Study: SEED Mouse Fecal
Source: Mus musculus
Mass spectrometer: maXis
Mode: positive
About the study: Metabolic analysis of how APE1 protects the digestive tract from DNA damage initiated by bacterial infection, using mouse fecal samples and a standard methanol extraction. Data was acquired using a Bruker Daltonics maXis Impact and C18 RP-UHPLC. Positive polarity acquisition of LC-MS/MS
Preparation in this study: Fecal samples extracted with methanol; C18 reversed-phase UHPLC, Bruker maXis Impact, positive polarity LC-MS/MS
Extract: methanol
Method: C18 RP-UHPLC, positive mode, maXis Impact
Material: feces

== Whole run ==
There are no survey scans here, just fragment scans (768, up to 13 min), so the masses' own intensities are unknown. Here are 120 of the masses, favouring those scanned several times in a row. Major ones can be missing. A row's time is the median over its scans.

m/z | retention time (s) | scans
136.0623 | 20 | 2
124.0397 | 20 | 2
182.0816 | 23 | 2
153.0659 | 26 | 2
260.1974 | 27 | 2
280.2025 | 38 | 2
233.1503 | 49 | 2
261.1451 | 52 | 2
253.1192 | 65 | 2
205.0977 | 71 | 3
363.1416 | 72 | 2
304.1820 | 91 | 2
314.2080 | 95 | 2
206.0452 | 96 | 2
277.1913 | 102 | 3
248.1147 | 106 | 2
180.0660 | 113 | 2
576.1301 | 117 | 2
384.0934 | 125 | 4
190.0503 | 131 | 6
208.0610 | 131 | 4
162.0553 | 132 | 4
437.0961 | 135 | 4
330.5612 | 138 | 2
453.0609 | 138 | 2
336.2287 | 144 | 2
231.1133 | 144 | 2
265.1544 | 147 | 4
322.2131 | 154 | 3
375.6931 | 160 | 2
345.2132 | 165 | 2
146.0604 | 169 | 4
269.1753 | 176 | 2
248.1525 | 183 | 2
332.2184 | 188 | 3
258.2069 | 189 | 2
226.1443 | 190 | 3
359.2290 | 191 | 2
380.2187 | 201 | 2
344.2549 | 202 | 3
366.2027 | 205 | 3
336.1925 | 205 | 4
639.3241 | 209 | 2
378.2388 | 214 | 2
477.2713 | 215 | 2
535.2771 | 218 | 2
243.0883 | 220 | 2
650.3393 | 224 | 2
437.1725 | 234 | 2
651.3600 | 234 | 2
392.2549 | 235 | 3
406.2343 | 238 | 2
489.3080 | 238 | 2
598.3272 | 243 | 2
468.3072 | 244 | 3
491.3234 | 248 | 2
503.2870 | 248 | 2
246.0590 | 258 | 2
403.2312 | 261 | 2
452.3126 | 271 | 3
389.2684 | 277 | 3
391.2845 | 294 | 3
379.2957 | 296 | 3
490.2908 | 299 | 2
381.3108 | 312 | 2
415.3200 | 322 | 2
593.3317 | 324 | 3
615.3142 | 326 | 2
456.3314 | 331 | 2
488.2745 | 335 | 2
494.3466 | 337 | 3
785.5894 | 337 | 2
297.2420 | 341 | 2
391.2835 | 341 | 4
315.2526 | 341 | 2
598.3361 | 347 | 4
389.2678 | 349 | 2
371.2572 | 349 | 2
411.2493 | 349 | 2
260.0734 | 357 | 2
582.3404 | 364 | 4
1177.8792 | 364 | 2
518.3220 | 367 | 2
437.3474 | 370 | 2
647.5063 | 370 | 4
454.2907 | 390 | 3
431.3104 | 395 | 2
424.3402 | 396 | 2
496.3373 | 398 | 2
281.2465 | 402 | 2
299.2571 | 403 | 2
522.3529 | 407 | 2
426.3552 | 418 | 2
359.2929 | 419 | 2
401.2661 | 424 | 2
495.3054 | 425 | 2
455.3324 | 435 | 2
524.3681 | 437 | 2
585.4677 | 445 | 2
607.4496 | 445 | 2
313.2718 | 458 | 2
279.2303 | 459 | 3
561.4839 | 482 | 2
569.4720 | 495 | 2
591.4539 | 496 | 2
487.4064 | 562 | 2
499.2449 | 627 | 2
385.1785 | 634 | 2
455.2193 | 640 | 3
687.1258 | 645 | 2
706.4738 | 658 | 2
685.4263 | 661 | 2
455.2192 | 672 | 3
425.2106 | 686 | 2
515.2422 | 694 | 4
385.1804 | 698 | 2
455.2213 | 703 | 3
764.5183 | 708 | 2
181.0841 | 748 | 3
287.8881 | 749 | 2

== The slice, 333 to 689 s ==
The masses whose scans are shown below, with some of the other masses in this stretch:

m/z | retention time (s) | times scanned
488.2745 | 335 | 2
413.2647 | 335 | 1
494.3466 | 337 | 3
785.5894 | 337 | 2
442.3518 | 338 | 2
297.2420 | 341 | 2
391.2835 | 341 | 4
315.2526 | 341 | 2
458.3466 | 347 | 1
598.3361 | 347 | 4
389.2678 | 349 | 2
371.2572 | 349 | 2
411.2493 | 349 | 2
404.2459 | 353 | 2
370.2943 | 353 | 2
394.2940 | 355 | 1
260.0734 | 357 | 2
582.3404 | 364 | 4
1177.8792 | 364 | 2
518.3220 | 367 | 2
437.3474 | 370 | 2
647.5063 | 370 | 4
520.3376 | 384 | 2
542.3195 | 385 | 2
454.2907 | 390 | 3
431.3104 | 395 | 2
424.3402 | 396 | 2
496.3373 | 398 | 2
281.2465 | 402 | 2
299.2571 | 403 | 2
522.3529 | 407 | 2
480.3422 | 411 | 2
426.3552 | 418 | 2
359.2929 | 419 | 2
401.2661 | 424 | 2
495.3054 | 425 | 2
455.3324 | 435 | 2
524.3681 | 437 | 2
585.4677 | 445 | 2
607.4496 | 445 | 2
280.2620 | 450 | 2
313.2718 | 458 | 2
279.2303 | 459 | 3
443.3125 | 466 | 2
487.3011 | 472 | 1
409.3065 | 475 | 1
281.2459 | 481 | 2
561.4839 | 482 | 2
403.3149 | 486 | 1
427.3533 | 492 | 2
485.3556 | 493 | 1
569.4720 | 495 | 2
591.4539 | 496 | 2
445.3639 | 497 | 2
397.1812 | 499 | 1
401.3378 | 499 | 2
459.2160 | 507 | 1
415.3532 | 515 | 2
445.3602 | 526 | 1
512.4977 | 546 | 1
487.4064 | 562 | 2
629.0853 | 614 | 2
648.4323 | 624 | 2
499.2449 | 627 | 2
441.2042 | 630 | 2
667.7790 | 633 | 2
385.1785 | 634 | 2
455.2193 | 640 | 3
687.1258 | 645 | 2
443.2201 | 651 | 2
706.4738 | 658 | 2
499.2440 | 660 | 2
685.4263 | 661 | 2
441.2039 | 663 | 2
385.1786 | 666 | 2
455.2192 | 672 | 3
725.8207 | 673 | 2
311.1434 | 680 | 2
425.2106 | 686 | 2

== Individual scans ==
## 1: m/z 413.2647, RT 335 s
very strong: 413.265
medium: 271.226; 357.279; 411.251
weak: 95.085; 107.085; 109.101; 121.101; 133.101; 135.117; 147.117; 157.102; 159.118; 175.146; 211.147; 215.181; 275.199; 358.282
Fragments: 271.226 C16H31O3+, 147.117 C11H15+. Best ion formula, uncertain: C24H38NaO4+. Likely class: Steroids and steroid derivatives.
Ranked candidates for C24H38O4 [M+Na]+:
  CC(CCC(=O)O)C1CCC2C3CC(=O)C4CC(O)CCC4(C)C3CCC12C, p=0.10
  7alpha-hydroxy-3-oxo-5beta-cholan-24-oate, CC(CCC(=O)O)C1CCC2C3C(O)CC4CC(=O)CCC4(C)C3CCC12C, p=0.08
  Apocholic acid, CC(CCC(=O)O)C1CCC2=C3CCC4CC(O)CCC4(C)C3CC(O)C21C, p=0.08
  other, p=0.74

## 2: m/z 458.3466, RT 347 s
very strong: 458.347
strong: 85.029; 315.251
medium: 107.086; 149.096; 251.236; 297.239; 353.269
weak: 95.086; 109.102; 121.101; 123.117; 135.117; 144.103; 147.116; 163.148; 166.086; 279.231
Peaks explained: 315.251 C18H35O4+, 85.029 C4H5O2+. Lipid: CAR 18:1;O2 (C25H47NO6, [M+H]+).

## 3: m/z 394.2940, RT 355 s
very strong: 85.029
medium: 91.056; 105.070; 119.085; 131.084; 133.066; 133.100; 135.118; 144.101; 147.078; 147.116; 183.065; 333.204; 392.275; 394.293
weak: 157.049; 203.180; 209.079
Ion formula C23H40NO4+; adduct and structure open.

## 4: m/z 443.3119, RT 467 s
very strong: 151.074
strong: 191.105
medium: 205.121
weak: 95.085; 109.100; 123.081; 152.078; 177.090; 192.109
Fragments: 205.121 C13H17O2+, 191.105 C12H15O2+, 151.074 C9H11O2+. [M+H]+ of C28H42O4; a weak lead is CC(=CCCC1(C)CCc2c(C)c(O)cc(C)c2O1)CCC=C(C)CCCC(C)C(=O)O or something close to it.
Ranked candidates for C28H42O4 [M+H]+:
  CC(=CCCC1(C)CCc2c(C)c(O)cc(C)c2O1)CCC=C(C)CCCC(C)C(=O)O, p=0.08
  COc1cc(C)c2c(c1)CCC(C)(CCC=C(C)CCC=C(C)CCCC(C)C(=O)O)O2, p=0.08
  CC(=CCCC1(C)CCc2cc(O)c(C)c(C)c2O1)CCC=C(C)CCCC(C)C(=O)O (in silico), p=0.07
  COC(=O)C(C)CCCC(C)=CCCC(C)=CCCC1(C)CCc2cc(O)cc(C)c2O1, p=0.04
  other, p=0.73

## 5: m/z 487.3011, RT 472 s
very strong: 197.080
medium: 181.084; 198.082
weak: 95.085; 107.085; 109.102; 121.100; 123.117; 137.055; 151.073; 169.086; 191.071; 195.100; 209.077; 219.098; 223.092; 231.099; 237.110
Fragments: 237.110 C13H17O4+, 197.080 C10H13O4+. Best ion formula, uncertain: C29H43O6+.

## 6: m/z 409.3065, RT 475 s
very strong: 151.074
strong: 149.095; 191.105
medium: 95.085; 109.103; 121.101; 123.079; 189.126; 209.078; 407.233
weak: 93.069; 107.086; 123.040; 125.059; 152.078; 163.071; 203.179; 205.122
Best ion formula, uncertain: C28H41O2+. A better scan would help confirm this.

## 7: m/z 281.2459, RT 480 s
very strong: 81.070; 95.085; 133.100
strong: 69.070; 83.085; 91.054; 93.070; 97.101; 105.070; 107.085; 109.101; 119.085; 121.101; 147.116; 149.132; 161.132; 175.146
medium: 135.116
Fragments: 147.116 C11H15+, 133.100 C10H13+, 119.085 C9H11+, 109.101 C8H13+, 95.085 C7H11+, 81.070 C6H9+. Tentatively the lipid FA 18:1;O (C18H34O3, [M+H-H2O]+).

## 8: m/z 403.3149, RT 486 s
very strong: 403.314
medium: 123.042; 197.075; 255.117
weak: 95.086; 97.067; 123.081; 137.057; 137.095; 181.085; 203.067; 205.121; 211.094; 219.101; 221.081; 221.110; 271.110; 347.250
Neutral losses: C4H8 to 347.250. Low-mass fragments fit 97.067 C6H9O+, 95.086 C7H11+.

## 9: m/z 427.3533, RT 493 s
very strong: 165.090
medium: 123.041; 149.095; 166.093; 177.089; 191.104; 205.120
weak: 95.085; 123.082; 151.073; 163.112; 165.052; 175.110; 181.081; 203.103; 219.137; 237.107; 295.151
Likely formula C29H46O2 ([M+H]+, ion C29H47O2+). A better scan would help confirm this.
Ranked candidates for C29H46O2 [M+H]+:
  CC(C)=CCCC(C)=CCCC(C)CCCC1(C)CCc2c(C)c(O)c(C)c(C)c2O1, p=0.10
  Cc1c(C)c2c(c(C)c1O)CCC(C)(CCCC(C)CC=CC(C)C=CCC(C)C)O2, p=0.03
  other, p=0.87

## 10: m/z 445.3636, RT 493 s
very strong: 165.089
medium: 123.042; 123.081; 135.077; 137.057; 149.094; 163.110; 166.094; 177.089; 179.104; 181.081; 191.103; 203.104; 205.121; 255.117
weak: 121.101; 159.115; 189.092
Ion formula C29H49O3+; adduct and structure open. A better scan would help confirm this.

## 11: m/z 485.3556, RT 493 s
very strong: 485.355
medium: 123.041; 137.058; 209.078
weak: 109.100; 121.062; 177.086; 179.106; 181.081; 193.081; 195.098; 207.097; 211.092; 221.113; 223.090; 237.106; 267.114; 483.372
Likely formula C29H50O4 ([M+Na]+, ion C29H50NaO4+). Likely class: Prenol lipids. Another ion of the same compound would help confirm this.

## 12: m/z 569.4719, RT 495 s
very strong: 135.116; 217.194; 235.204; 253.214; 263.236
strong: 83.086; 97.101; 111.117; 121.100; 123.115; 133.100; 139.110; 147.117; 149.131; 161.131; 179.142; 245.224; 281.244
Best ion formula, uncertain: C34H65O6+. Another ion of the same compound would help confirm this.

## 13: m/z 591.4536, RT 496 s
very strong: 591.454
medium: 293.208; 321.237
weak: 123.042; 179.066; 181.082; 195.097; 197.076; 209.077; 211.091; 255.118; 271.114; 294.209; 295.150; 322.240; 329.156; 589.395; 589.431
Best ion formula, uncertain: C34H64NaO6+. A better scan would help confirm this.
Ranked candidates for C34H64O6 [M+Na]+:
  4,7-di(nonanoyloxy)heptyl nonanoate, CCCCCCCCC(=O)OCCCC(CCCOC(=O)CCCCCCCC)OC(=O)CCCCCCCC, p=0.10
  other, p=0.90

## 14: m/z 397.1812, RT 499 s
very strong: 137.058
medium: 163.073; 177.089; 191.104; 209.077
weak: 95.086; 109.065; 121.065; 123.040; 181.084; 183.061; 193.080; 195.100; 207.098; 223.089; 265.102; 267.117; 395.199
Tentative formulas, best first: C15H29N2O10+, score 0.20.

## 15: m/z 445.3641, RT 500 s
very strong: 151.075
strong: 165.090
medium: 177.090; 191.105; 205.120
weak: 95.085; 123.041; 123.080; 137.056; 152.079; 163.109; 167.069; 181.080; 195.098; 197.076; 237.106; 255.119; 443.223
Best ion formula, uncertain: C29H49O3+. A better scan would help confirm this.

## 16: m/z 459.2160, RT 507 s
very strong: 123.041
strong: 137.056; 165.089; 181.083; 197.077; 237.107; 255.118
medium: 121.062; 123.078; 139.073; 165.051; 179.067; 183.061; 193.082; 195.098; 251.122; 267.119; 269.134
Best ion formula, uncertain: C20H36NaO10+. Another ion of the same compound would help confirm this.

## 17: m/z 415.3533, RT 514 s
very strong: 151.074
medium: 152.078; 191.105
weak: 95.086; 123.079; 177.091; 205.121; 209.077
Fragments: 191.105 C12H15O2+, 177.091 C11H13O2+, 151.074 C9H11O2+. Best ion formula, uncertain: C28H47O2+.
Ranked candidates for C28H46O2 [M+H]+:
  CC(C)=CCCC(C)CCCC(C)CCCC1(C)CCc2cc(O)c(C)c(C)c2O1, p=0.28
  CC(C)=CCCC(C)CCCC(C)CCCC1(C)CCc2c(C)c(O)cc(C)c2O1, p=0.13
  other, p=0.59

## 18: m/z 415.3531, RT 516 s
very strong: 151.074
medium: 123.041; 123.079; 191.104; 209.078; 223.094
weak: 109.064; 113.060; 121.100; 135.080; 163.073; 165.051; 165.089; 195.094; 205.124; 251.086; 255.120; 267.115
Best ion formula, uncertain: C28H47O2+. A better scan would help confirm this.
Ranked candidates for C28H46O2 [M+H]+:
  CC(C)=CCCC(C)CCCC(C)CCCC1(C)CCc2cc(O)c(C)c(C)c2O1, p=0.23
  CC(C)=CCCC(C)CCCC(C)CCCC1(C)CCc2c(C)c(O)cc(C)c2O1, p=0.11
  other, p=0.66

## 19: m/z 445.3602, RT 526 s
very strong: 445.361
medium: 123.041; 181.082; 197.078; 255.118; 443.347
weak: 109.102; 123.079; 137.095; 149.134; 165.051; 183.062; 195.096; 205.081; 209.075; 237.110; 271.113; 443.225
Low-mass fragments fit 149.134 C11H17+, 109.102 C8H13+.

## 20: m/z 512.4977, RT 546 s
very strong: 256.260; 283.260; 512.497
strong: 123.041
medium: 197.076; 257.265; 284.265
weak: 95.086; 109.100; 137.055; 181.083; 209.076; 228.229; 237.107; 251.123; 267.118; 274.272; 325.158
Assigned product ions: 283.260 C18H35O2+, 274.272 C16H36NO2+. Best ion formula, uncertain: C32H66NO3+.

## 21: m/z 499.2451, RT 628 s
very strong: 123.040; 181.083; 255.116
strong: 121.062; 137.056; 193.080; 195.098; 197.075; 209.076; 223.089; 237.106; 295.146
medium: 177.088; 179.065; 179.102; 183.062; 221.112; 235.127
Best ion formula, uncertain: C23H40NaO10+. A better scan would help confirm this.

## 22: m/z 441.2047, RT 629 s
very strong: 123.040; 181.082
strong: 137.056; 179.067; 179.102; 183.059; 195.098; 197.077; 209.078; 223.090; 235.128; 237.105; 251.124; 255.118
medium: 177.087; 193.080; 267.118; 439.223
Likely formula C20H34O9 ([M+Na]+, ion C20H34NaO9+). A better scan would help confirm this.

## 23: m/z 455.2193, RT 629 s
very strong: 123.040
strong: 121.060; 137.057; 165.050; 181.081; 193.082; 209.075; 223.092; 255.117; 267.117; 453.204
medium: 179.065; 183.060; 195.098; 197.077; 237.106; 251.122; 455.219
Best ion formula, uncertain: C21H36NaO9+. A better scan would help confirm this.

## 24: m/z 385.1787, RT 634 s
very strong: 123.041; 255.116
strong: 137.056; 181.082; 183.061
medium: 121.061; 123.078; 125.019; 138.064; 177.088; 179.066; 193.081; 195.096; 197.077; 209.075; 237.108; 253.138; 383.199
Assigned product ions: 183.061 C7H12NaO4+, 181.082 C8H14NaO3+, 123.041 C5H8NaO2+. Best ion formula, uncertain: C17H30NaO8+.

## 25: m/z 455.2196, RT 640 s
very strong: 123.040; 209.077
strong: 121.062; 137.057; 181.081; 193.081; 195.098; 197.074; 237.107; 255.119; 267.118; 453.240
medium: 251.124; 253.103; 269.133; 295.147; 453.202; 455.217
Fragment formulas: 209.077 C9H14NaO4+, 193.081 C9H14NaO3+, 123.040 C5H8NaO2+. Likely formula C21H36O9 ([M+Na]+, ion C21H36NaO9+).

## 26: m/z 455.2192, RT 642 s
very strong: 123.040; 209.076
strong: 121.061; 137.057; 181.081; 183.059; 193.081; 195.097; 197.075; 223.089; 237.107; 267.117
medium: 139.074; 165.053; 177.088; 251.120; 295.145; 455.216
Best ion formula, uncertain: C21H36NaO9+. A better scan would help confirm this.

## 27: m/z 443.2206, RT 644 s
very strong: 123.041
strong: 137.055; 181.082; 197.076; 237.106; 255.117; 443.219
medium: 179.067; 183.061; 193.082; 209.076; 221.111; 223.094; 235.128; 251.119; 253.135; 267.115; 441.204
Best ion formula, uncertain: C20H36NaO9+. Another ion of the same compound would help confirm this.

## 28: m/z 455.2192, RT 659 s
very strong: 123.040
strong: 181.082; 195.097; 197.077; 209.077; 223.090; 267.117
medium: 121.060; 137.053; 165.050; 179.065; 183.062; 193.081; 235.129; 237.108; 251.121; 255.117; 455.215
Best ion formula, uncertain: C21H36NaO9+. A better scan would help confirm this.

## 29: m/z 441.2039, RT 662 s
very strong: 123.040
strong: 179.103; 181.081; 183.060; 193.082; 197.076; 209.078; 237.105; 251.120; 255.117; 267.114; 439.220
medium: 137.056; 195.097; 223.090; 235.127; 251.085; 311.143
Likely formula C20H34O9 ([M+Na]+, ion C20H34NaO9+). A better scan would help confirm this.

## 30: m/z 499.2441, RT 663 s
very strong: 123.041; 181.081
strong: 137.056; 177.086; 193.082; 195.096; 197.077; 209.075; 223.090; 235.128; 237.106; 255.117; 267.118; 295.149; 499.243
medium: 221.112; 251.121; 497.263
Best ion formula, uncertain: C23H40NaO10+. A better scan would help confirm this.

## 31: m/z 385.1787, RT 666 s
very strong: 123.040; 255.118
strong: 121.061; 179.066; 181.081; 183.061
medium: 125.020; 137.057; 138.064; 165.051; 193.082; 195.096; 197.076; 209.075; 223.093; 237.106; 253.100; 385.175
Fragment formulas: 255.118 C11H20NaO5+, 183.061 C7H12NaO4+, 123.040 C5H8NaO2+, 121.061 C6H10NaO+. Best ion formula, uncertain: C17H30NaO8+.

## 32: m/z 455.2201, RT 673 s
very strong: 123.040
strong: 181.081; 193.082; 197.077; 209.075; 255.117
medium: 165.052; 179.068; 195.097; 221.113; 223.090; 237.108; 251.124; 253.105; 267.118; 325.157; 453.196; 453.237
Best ion formula, uncertain: C21H36NaO9+. A better scan would help confirm this.

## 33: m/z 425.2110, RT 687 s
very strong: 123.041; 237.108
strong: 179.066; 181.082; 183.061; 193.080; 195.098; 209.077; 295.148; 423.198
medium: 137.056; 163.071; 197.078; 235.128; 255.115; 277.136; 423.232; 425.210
Likely formula C20H34O8 ([M+Na]+, ion C20H34NaO8+). A better scan would help confirm this.

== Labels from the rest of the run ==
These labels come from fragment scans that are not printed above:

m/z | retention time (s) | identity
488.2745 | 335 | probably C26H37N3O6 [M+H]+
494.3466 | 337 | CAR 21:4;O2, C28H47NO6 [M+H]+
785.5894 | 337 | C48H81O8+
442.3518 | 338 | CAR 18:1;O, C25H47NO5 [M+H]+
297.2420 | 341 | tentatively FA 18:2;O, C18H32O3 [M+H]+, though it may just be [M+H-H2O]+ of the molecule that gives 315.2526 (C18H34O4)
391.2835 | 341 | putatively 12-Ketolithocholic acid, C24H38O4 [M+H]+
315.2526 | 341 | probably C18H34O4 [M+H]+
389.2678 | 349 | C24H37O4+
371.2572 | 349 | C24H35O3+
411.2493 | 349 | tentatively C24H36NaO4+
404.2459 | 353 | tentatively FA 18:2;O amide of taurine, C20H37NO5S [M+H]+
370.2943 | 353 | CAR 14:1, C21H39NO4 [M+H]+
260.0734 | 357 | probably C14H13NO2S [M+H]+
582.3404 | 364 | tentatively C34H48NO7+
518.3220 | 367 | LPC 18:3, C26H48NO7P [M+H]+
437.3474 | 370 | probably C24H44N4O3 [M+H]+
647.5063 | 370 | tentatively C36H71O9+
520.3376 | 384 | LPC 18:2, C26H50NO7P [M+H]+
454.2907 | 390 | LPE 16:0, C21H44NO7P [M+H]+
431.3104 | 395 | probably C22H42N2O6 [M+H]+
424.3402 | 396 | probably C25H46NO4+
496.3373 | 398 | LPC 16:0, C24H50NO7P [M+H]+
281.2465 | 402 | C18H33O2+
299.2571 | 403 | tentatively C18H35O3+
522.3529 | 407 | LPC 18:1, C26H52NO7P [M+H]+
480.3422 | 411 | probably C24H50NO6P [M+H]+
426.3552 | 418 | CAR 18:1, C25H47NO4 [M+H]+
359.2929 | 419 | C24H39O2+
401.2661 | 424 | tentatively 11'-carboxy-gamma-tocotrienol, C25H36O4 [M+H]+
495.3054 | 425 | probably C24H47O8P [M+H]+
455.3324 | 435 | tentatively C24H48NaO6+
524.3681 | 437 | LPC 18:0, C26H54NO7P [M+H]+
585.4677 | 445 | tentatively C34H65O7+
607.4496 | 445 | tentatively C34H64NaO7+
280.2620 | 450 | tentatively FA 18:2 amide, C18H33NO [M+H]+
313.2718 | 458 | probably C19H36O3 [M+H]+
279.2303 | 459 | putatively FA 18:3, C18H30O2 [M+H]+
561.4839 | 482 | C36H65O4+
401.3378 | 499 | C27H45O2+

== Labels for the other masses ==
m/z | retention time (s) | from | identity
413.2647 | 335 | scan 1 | tentatively C24H38NaO4+
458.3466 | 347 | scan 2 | CAR 18:1;O2, C25H47NO6 [M+H]+
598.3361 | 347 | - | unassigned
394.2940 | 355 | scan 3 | C23H40NO4+
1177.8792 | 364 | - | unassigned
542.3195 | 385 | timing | probably [M+Na]+ of the molecule that gives 520.3376 (LPC 18:2)
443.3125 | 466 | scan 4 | tentatively CC(=CCCC1(C)CCc2c(C)c(O)cc(C)c2O1)CCC=C(C)CCCC(C)C(=O)O or an isomer, C28H42O4 [M+H]+
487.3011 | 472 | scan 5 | tentatively C29H43O6+
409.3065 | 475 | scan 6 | tentatively C28H41O2+
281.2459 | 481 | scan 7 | tentatively FA 18:1;O, C18H34O3 [M+H-H2O]+
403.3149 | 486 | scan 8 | unassigned
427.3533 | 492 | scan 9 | probably C29H46O2 [M+H]+
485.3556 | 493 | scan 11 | probably C29H50O4 [M+Na]+
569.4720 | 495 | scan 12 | tentatively C34H65O6+
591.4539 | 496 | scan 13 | tentatively C34H64NaO6+
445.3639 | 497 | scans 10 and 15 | probably C29H49O3+
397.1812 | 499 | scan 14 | unassigned
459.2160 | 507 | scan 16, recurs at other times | tentatively C20H36NaO10+ (perhaps background, or a peak's tail)
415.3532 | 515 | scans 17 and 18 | tentatively C28H47O2+
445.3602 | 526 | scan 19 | unassigned
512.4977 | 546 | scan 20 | tentatively C32H66NO3+
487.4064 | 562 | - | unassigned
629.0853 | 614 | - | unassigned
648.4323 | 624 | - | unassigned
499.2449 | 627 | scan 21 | tentatively C23H40NaO10+
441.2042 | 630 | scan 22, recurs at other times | probably C20H34O9 [M+Na]+ (perhaps background, or a peak's tail)
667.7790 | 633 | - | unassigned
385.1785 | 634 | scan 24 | tentatively C17H30NaO8+
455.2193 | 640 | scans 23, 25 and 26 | probably C21H36O9 [M+Na]+
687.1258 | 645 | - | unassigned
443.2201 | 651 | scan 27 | tentatively C20H36NaO9+
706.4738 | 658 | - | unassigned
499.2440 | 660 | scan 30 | tentatively C23H40NaO10+
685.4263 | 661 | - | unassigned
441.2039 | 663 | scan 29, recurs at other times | probably C20H34O9 [M+Na]+ (perhaps background, or a peak's tail)
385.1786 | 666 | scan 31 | tentatively C17H30NaO8+
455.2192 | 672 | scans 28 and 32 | tentatively C21H36NaO9+
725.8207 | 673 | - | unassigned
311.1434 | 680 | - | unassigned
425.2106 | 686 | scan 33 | probably C20H34O8 [M+Na]+

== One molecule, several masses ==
- At 384 s, 2 masses probably come from one molecule, LPC 18:2 (C26H50NO7P): 520.3376 [M+H]+ and 542.3195 [M+Na]+.